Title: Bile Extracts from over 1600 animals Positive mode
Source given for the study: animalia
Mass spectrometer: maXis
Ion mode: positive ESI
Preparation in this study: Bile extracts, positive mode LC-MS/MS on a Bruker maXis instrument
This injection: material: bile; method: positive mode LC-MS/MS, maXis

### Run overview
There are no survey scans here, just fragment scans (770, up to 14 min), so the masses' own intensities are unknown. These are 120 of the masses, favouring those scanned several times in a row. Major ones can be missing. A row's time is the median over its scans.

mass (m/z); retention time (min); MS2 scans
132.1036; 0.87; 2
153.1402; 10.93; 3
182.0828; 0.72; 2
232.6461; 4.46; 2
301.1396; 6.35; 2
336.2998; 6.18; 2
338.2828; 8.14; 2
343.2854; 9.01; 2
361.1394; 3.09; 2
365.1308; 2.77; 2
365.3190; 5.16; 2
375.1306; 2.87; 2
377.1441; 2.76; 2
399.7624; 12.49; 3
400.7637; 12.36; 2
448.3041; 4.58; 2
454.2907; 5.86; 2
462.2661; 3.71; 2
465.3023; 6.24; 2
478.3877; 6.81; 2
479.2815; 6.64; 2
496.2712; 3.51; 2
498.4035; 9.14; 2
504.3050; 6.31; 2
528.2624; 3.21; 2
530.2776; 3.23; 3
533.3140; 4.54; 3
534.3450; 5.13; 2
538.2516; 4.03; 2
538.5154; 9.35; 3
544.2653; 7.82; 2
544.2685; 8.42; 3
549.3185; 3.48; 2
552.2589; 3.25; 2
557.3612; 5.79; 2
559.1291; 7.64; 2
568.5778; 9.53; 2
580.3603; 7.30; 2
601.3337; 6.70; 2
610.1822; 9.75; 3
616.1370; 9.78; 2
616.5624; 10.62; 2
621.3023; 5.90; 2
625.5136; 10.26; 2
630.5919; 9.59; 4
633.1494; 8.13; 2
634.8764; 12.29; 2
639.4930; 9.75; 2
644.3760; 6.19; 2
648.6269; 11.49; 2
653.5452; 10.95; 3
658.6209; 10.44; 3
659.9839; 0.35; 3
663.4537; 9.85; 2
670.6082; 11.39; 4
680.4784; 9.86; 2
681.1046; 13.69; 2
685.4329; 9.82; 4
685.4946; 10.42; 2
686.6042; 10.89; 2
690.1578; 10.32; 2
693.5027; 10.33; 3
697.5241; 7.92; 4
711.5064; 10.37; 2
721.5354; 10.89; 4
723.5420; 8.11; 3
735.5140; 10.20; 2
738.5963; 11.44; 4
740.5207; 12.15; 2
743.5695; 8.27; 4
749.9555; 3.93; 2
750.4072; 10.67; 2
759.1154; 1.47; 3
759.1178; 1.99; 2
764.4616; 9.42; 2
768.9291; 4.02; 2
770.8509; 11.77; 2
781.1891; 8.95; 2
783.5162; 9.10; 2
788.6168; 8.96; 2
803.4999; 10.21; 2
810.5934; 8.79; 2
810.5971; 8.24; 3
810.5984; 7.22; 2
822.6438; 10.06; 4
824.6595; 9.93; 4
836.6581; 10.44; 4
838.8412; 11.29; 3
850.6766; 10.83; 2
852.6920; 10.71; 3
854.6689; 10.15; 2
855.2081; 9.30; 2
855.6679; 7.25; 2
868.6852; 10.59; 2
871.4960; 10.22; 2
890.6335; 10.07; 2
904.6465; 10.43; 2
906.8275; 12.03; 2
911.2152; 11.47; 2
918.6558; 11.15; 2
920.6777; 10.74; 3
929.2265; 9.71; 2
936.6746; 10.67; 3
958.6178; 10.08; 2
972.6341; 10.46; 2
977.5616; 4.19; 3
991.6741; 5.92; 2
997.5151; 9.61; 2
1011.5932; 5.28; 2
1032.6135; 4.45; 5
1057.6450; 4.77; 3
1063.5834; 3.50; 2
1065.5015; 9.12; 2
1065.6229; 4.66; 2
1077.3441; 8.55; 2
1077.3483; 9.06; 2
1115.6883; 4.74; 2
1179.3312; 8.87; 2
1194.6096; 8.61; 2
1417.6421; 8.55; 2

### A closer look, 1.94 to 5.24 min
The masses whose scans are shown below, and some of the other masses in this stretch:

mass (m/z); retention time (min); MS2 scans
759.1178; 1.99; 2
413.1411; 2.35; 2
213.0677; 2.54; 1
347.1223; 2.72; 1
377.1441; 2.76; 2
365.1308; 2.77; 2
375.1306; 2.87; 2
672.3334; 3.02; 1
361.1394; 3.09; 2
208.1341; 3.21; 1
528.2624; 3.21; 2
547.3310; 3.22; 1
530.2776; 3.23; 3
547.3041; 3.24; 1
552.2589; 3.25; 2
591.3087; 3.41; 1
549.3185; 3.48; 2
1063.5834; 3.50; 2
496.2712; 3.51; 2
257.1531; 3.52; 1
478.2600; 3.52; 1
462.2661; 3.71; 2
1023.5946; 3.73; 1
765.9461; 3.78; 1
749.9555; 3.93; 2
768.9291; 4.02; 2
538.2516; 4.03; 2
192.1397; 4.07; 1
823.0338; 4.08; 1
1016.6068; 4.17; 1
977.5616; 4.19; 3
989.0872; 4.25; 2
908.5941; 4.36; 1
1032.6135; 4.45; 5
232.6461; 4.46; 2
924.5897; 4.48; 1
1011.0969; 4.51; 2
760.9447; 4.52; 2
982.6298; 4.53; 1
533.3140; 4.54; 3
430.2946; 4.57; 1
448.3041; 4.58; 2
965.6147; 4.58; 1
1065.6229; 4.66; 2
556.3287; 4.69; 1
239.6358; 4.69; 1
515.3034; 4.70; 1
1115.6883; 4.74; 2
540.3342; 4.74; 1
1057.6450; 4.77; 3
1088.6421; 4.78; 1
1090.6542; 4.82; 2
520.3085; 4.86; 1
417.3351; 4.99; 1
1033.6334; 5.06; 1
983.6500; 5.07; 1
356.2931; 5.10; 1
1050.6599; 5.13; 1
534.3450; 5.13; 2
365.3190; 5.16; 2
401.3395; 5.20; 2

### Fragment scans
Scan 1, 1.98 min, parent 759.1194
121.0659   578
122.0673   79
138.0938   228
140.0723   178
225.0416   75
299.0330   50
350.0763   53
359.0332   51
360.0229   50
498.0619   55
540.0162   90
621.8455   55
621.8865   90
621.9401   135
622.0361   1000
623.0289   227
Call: Small ions: 140.0723 C7H10NO2+, 121.0659 C8H9O+. No confident formula. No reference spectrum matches.

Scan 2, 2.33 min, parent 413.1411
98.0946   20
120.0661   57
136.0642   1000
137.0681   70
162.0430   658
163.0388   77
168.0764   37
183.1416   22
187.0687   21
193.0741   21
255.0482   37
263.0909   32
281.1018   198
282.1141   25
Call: Neutral formula C15H20N6O8 ([M+H]+); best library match N6-Threonylcarbamoyladenosine, SMILES C(=O)(Nc1ncnc2c1ncn2C1OC(CO)C(O)C1O)NC(C(=O)O)C(C)O. Belongs to Nucleosides, nucleotides, and analogues / Purine nucleosides.
Fragment ions:
  163.0388: C9H7O3+
  162.0430: C8H6N2O2+•
  136.0642: C7H8N2O+•
  120.0661: C4H10NO3+

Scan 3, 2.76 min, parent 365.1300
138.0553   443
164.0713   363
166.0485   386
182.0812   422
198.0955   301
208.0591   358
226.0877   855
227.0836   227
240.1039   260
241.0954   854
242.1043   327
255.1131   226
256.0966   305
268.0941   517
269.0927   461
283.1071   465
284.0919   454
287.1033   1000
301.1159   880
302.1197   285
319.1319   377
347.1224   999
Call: C17H21N2O7+; most likely C17H20N2O7 as [M+H]+. No structure assigned. (p = 0.83).
Fragment ions:
  347.1224: C17H19N2O6+ loss of H2O
  319.1319: C16H19N2O5+ loss of CH2O2
  301.1159: C13H19NO7+•
  287.1033: C15H15N2O4+ loss of C2H6O3
  284.0919: C16H14NO4+
  283.1071: C16H15N2O3+
  269.0927: C15H13N2O3+
  268.0941: C13H16O6+•
  256.0966: C15H14NO3+ loss of C2H7NO4
  255.1131: C15H15N2O2+ loss of C2H6O5
  242.1043: C11H16NO5+ loss of C6H5NO2
  241.0954: C11H15NO5+•
  240.1039: C15H14NO2+ loss of C2H7NO5
  227.0836: C13H11N2O2+ loss of C4H10O5
  226.0877: C14H12NO2+ loss of C3H9NO5
  182.0812: C9H12NO3+ loss of C8H9NO4
  164.0713: C9H10NO2+
  138.0553: C7H8NO2+

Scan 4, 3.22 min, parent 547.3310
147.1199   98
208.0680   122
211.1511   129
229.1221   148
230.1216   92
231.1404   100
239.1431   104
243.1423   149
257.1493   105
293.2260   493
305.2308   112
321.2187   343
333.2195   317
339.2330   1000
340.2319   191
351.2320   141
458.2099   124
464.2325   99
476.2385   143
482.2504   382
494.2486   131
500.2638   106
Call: Tentative composition C24H51O13+. This scan alone may not settle the call. Much of the strong signal is not assigned to this ion.

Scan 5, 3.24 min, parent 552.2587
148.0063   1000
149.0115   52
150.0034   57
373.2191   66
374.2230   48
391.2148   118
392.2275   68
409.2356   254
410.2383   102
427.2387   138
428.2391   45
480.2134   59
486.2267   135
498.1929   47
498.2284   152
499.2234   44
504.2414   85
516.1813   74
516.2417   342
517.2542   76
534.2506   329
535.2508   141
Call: C26H43NNaO8S+; most likely C26H43NO8S as [M+Na]+. No structure assigned. (p = 0.96). Likely class: Steroids and steroid derivatives.
Fragment ions:
  534.2506: C26H41NNaO7S+ loss of H2O
  504.2414: C25H39NNaO6S+ loss of CH4O2
  427.2387: C19H39O8S+ loss of C7H4NNa
  150.0034: C3H4NO6+
  148.0063: C4H6NO3S+
Chance of each structure for C26H43NO8S [M+Na]+:
  10% CC(C=CC(=O)NCCS(=O)(=O)O)C1CCC2C3C(O)C(O)C4CC(O)CCC4(C)C3CC(O)C12C
  4% CC(CCC(=O)NCCS(=O)(=O)O)C1CCC2C3C(O)CC4CC(=O)CCC4(CO)C3CC(O)C12C (in silico)
  86% other

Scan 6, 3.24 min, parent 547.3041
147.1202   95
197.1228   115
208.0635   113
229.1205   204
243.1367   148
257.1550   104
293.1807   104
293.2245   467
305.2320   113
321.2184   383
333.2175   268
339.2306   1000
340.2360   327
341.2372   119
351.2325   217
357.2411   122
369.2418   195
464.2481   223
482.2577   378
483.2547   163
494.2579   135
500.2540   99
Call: Comes out with scan 5, and the two masses fit one molecule, C26H43NO8S, as [M+Na]+ there and [M+NH4]+ here. That would make the ion C26H47N2O8S+.
Fragment ions:
  494.2579: C26H40NO6S+ loss of 2 H2O + NH3
  483.2547: C24H39N2O6S+
  482.2577: C25H40NO6S+
  464.2481: C25H38NO5S+
  333.2175: C19H29N2O3+
  321.2184: C18H29N2O3+
  293.2245: C17H29N2O2+
  293.1807: C14H29O4S+
  257.1550: C17H21O2+
  243.1367: C11H19N2O4+
  229.1205: C10H17N2O4+
  208.0635: C7H14NO4S+
  147.1202: C8H19S+

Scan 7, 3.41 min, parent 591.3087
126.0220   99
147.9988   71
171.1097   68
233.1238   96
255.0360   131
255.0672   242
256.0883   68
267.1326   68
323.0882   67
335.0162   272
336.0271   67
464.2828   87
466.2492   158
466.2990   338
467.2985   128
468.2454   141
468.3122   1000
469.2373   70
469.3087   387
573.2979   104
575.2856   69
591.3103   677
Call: Ranked ion formulas (unconfirmed): C31H47N2O7S+, score 0.37. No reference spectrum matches.

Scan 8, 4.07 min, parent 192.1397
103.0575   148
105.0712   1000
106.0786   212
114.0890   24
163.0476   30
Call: Small ions: 105.0712 C8H9+. Ranked ion formulas (unconfirmed): C9H22NOS+, score 0.18. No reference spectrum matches.

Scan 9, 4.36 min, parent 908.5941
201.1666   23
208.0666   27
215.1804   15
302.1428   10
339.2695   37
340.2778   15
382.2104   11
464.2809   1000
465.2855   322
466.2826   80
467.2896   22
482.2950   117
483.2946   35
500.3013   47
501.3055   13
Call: Tentative composition C52H82N3O10+. This ion alone may not settle the call. (p = 0.79)

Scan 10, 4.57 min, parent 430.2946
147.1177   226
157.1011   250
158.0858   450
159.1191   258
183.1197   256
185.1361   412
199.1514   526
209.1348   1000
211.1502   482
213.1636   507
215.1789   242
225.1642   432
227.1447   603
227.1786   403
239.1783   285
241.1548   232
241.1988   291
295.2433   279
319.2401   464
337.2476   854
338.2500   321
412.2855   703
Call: Ion formula C26H40NO4+; adduct and structure open. (p = 1.00). Likely class: Steroids and steroid derivatives.
Fragment ions:
  412.2855: C26H38NO3+ loss of H2O
  295.2433: C22H31+ loss of C4H9NO4
  227.1786: C17H23+
  227.1447: C16H19O+
  225.1642: C17H21+
  215.1789: C16H23+
  213.1636: C16H21+
  211.1502: C16H19+
  209.1348: C16H17+
  157.1011: C12H13+
  147.1177: C11H15+

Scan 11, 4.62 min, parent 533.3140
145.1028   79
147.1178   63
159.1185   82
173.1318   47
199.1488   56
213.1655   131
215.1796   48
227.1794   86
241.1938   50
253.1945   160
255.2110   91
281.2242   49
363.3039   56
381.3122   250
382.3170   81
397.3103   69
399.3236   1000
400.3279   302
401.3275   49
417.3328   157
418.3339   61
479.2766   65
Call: Ion formula C27H49O8S+; adduct and structure open. This scan alone may not settle the call. Much of the strong signal is not assigned to this ion.

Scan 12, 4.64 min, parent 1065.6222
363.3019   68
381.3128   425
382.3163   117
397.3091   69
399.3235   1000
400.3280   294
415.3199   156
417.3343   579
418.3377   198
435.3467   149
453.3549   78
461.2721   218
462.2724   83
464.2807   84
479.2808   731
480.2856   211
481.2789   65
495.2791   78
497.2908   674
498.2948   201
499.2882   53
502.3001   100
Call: Ion formula C54H97O16S2+; adduct and structure open.

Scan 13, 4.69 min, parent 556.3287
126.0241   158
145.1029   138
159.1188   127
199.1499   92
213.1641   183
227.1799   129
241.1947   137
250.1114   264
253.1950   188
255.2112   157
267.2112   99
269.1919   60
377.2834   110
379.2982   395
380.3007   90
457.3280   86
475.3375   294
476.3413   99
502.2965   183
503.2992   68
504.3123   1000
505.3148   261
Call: [M+H-H2O]+ of C29H51NO8S; a weak lead is CC(CCC(O)C(C)C(=O)NCCS(=O)(=O)O)C1CCC2C3C(O)CC4CC(O)CCC4(C)C3CC(O)C12C or something close to it. (p = 0.68). Likely class: Steroids and steroid derivatives.
Fragment ions:
  379.2982: C27H39O+
  377.2834: C27H37O+
  269.1919: C19H25O+
  267.2112: C20H27+
  255.2112: C19H27+
  253.1950: C19H25+
  250.1114: C10H20NO4S+
  241.1947: C18H25+
  227.1799: C17H23+
  213.1641: C16H21+
  199.1499: C15H19+
  145.1029: C11H13+

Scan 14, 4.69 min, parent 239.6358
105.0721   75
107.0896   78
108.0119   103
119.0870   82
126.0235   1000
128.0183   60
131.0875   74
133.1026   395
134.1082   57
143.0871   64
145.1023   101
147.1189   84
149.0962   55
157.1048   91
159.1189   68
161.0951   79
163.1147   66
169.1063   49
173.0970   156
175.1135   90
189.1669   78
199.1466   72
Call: No confident formula. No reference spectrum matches.

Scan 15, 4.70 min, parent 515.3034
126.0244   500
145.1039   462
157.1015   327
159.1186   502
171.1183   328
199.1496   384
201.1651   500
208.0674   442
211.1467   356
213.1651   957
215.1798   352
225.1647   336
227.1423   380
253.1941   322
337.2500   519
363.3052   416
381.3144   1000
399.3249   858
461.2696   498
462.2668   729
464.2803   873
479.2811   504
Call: Ion formula C27H47O7S+; adduct and structure open. (p = 1.00). Likely class: Steroids and steroid derivatives.
Fragment ions:
  479.2811: C27H43O5S+ loss of 2 H2O
  253.1941: C19H25+
  227.1423: C16H19O+
  225.1647: C17H21+
  215.1798: C16H23+
  213.1651: C16H21+
  201.1651: C15H21+
  199.1496: C15H19+
  171.1183: C13H15+
  159.1186: C12H15+
  157.1015: C12H13+
  145.1039: C8H17S+

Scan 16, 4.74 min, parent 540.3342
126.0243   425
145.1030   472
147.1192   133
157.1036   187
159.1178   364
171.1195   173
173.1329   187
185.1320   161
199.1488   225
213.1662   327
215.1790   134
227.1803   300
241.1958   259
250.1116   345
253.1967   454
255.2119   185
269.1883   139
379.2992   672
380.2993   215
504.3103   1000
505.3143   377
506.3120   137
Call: Ion formula C29H50NO6S+; adduct and structure open. (p = 0.99). Likely class: Steroids and steroid derivatives.
Fragment ions:
  379.2992: C27H39O+
  255.2119: C19H27+
  253.1967: C19H25+
  250.1116: C10H20NO4S+
  241.1958: C18H25+
  227.1803: C17H23+
  215.1790: C16H23+
  213.1662: C16H21+
  199.1488: C15H19+
  185.1320: C14H17+
  173.1329: C13H17+
  159.1178: C12H15+

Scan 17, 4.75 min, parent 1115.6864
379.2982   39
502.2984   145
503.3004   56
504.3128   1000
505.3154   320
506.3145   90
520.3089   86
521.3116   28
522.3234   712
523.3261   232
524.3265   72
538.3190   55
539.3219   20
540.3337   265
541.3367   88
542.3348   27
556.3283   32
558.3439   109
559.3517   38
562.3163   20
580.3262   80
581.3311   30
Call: Ion formula C58H103N2O14S2+; adduct and structure open.

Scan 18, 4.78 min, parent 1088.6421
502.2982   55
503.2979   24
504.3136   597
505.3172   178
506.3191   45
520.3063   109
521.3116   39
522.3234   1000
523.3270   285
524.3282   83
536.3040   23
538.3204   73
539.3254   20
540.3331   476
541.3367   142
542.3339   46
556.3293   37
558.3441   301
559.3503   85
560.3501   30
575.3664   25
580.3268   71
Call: Tentative composition C58H99NNaO12S2+. This ion alone may not settle the call. Much of the strong signal is not assigned to this ion.

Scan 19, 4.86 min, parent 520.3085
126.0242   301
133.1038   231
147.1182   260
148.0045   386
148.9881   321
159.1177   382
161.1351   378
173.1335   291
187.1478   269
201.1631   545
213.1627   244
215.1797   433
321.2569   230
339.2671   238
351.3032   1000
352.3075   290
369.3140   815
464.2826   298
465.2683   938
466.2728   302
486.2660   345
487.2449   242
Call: Tentative composition C29H46NO5S+. (p = 0.54).
Fragment ions:
  486.2660: C28H40NO4S+
  465.2683: C26H41O5S+ loss of C3H5N
  464.2826: C26H42NO4S+ loss of C3H4O
  369.3140: C26H41O+ loss of C3H5NO4S
  351.3032: C26H39+ loss of C3H7NO5S
  339.2671: C24H35O+ loss of C5H11NO4S
  321.2569: C24H33+ loss of C5H13NO5S
  215.1797: C16H23+
  201.1631: C15H21+
  187.1478: C14H19+
  173.1335: C13H17+
  159.1177: C12H15+
  147.1182: C11H15+

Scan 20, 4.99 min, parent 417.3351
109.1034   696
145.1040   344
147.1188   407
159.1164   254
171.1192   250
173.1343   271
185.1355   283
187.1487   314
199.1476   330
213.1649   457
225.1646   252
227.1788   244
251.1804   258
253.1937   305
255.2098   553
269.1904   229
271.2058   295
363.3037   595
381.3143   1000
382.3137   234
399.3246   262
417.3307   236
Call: C27H45O3+; most likely C27H48O5 as [M+H-2H2O]+. No structure assigned. (p = 0.74). Likely class: Steroids and steroid derivatives.
Fragment ions:
  399.3246: C27H43O2+ loss of H2O
  381.3143: C27H41O+ loss of 2 H2O
  363.3037: C27H39+ loss of 3 H2O
  271.2058: C19H27O+ loss of C8H18O2
  255.2098: C19H27+ loss of C8H18O3
  227.1788: C17H23+ loss of C10H22O3
  225.1646: C17H21+
  213.1649: C16H21+
  199.1476: C15H19+
  187.1487: C14H19+
  173.1343: C13H17+
  159.1164: C12H15+
Chance of each structure for C27H48O5 [M+H-2H2O]+:
  5% 5b-Cholestane-3a,7a,12a,24,25-pentol, CC(CCC(O)C(C)(C)O)C1CCC2C3C(O)CC4CC(O)CCC4(C)C3CC(O)C12C
  5% 5b-Cholestane-3a,7a,12a,23R,25-pentol, CC(CC(O)CC(C)(C)O)C1CCC2C3C(O)CC4CC(O)CCC4(C)C3CC(O)C12C
  90% other

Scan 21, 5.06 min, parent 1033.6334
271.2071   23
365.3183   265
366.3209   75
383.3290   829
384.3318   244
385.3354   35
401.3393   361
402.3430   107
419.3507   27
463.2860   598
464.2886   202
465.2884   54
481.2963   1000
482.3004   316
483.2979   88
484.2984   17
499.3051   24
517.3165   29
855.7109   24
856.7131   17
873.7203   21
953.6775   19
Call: Tentative composition C54H97O14S2+.

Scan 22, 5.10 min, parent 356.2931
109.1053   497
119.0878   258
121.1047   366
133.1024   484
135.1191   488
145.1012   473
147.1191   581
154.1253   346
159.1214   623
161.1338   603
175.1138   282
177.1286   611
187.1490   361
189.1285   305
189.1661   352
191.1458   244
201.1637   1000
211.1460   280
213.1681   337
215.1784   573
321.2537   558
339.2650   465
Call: Tentative composition C24H38NO+. May be an in-source fragment.

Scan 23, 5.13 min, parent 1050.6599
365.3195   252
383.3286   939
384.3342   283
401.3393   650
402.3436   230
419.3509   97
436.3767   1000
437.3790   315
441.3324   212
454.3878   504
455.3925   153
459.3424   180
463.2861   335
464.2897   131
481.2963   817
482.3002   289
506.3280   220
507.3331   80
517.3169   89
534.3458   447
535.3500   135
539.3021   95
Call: C54H100NO14S2+; most likely C27H48O7S as [2M+NH4]+. No structure assigned. (p = 0.86). Likely class: Steroids and steroid derivatives. This ion alone may not settle the call.
Fragment ions:
  454.3878: C27H52NO4+
  419.3509: C27H47O3+
  365.3195: C27H41+

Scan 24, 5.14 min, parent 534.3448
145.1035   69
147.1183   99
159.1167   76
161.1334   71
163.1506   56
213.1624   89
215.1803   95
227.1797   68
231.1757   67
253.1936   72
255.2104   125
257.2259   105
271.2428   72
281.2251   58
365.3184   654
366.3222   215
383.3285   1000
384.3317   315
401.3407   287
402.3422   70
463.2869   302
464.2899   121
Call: Comes out with scan 23, and the two masses fit one molecule, C27H48O7S, as [2M+NH4]+ there and [M+NH4]+ here. So this ion is probably C27H52NO7S+.

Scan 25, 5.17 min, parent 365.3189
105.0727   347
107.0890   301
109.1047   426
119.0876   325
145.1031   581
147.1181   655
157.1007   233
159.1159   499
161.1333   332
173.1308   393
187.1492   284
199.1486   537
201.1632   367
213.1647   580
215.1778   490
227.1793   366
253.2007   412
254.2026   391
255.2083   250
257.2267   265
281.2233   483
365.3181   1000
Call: Small ions: 161.1333 C12H17+, 147.1181 C11H15+. No confident formula. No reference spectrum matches.

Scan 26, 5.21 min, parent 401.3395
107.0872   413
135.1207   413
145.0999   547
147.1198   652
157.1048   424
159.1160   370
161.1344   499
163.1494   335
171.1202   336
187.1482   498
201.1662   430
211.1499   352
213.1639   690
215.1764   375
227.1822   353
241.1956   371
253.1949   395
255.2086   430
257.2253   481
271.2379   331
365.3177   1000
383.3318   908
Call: Ion formula C27H45O2+; adduct and structure open.

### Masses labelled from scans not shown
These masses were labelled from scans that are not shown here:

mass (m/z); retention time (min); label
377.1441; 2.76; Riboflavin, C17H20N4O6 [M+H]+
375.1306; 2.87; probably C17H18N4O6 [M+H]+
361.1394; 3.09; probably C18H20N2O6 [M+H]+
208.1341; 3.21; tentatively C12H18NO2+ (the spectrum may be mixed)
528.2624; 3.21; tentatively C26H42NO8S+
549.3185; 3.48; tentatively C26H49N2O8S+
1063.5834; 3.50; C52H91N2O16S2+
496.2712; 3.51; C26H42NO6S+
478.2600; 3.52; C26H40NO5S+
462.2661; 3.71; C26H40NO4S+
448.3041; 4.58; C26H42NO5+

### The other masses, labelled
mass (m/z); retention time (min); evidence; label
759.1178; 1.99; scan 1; unassigned
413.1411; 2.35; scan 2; putatively N6-Threonylcarbamoyladenosine, C15H20N6O8 [M+H]+
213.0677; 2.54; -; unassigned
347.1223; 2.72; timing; probably [M+H-H2O]+ of the molecule that gives 365.1308 (C17H20N2O7)
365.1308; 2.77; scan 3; probably C17H20N2O7 [M+H]+
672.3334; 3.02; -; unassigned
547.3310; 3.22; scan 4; tentatively C24H51O13+ (the spectrum may be mixed)
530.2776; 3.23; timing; probably [M+H]+ of the molecule that gives 547.3041 (C26H43NO8S)
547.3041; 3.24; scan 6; probably C26H43NO8S [M+NH4]+
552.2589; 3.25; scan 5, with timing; probably [M+Na]+ of the molecule that gives 547.3041 (C26H43NO8S)
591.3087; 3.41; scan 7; unassigned
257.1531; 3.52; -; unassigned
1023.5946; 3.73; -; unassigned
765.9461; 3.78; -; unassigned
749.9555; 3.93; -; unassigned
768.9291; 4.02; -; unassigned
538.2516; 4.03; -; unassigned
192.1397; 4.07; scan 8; unassigned
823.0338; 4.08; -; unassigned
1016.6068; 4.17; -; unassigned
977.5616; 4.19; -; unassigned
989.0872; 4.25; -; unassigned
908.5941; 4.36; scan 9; tentatively C52H82N3O10+
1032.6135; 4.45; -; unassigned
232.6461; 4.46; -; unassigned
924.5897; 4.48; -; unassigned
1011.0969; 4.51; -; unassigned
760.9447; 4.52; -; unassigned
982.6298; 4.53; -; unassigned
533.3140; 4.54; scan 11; probably C27H49O8S+ (the spectrum may be mixed)
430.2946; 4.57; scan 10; C26H40NO4+
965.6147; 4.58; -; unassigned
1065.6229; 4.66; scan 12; probably C54H97O16S2+
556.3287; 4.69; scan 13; tentatively CC(CCC(O)C(C)C(=O)NCCS(=O)(=O)O)C1CCC2C3C(O)CC4CC(O)CCC4(C)C3CC(O)C12C or an isomer, C29H51NO8S [M+H-H2O]+
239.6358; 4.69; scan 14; unassigned
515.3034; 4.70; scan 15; C27H47O7S+
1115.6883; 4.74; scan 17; probably C58H103N2O14S2+
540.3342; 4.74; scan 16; C29H50NO6S+
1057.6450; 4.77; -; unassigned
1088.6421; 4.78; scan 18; tentatively C58H99NNaO12S2+ (the spectrum may be mixed)
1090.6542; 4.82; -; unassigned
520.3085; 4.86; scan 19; tentatively C29H46NO5S+
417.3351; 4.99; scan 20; probably C27H48O5 [M+H-2H2O]+
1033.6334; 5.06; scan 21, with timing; probably [2M+H]+ of the molecule that gives 1050.6599 (C27H48O7S)
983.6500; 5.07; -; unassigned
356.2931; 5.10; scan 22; tentatively C24H38NO+
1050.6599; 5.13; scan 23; probably C27H48O7S [2M+NH4]+
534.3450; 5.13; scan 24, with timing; probably [M+NH4]+ of the molecule that gives 1050.6599 (C27H48O7S)
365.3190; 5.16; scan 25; unassigned
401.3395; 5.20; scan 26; probably C27H45O2+

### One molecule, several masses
- At 2.77 min, 2 masses probably come from one molecule, C17H20N2O7: 365.1308 [M+H]+ and 347.1223 [M+H-H2O]+.
- At 3.24 min, 3 masses probably come from one molecule, C26H43NO8S: 547.3041 [M+NH4]+, 530.2776 [M+H]+ and 552.2589 [M+Na]+.
- At 5.13 min, 3 masses probably come from one molecule, C27H48O7S: 1050.6599 [2M+NH4]+, 534.3450 [M+NH4]+ and 1033.6334 [2M+H]+.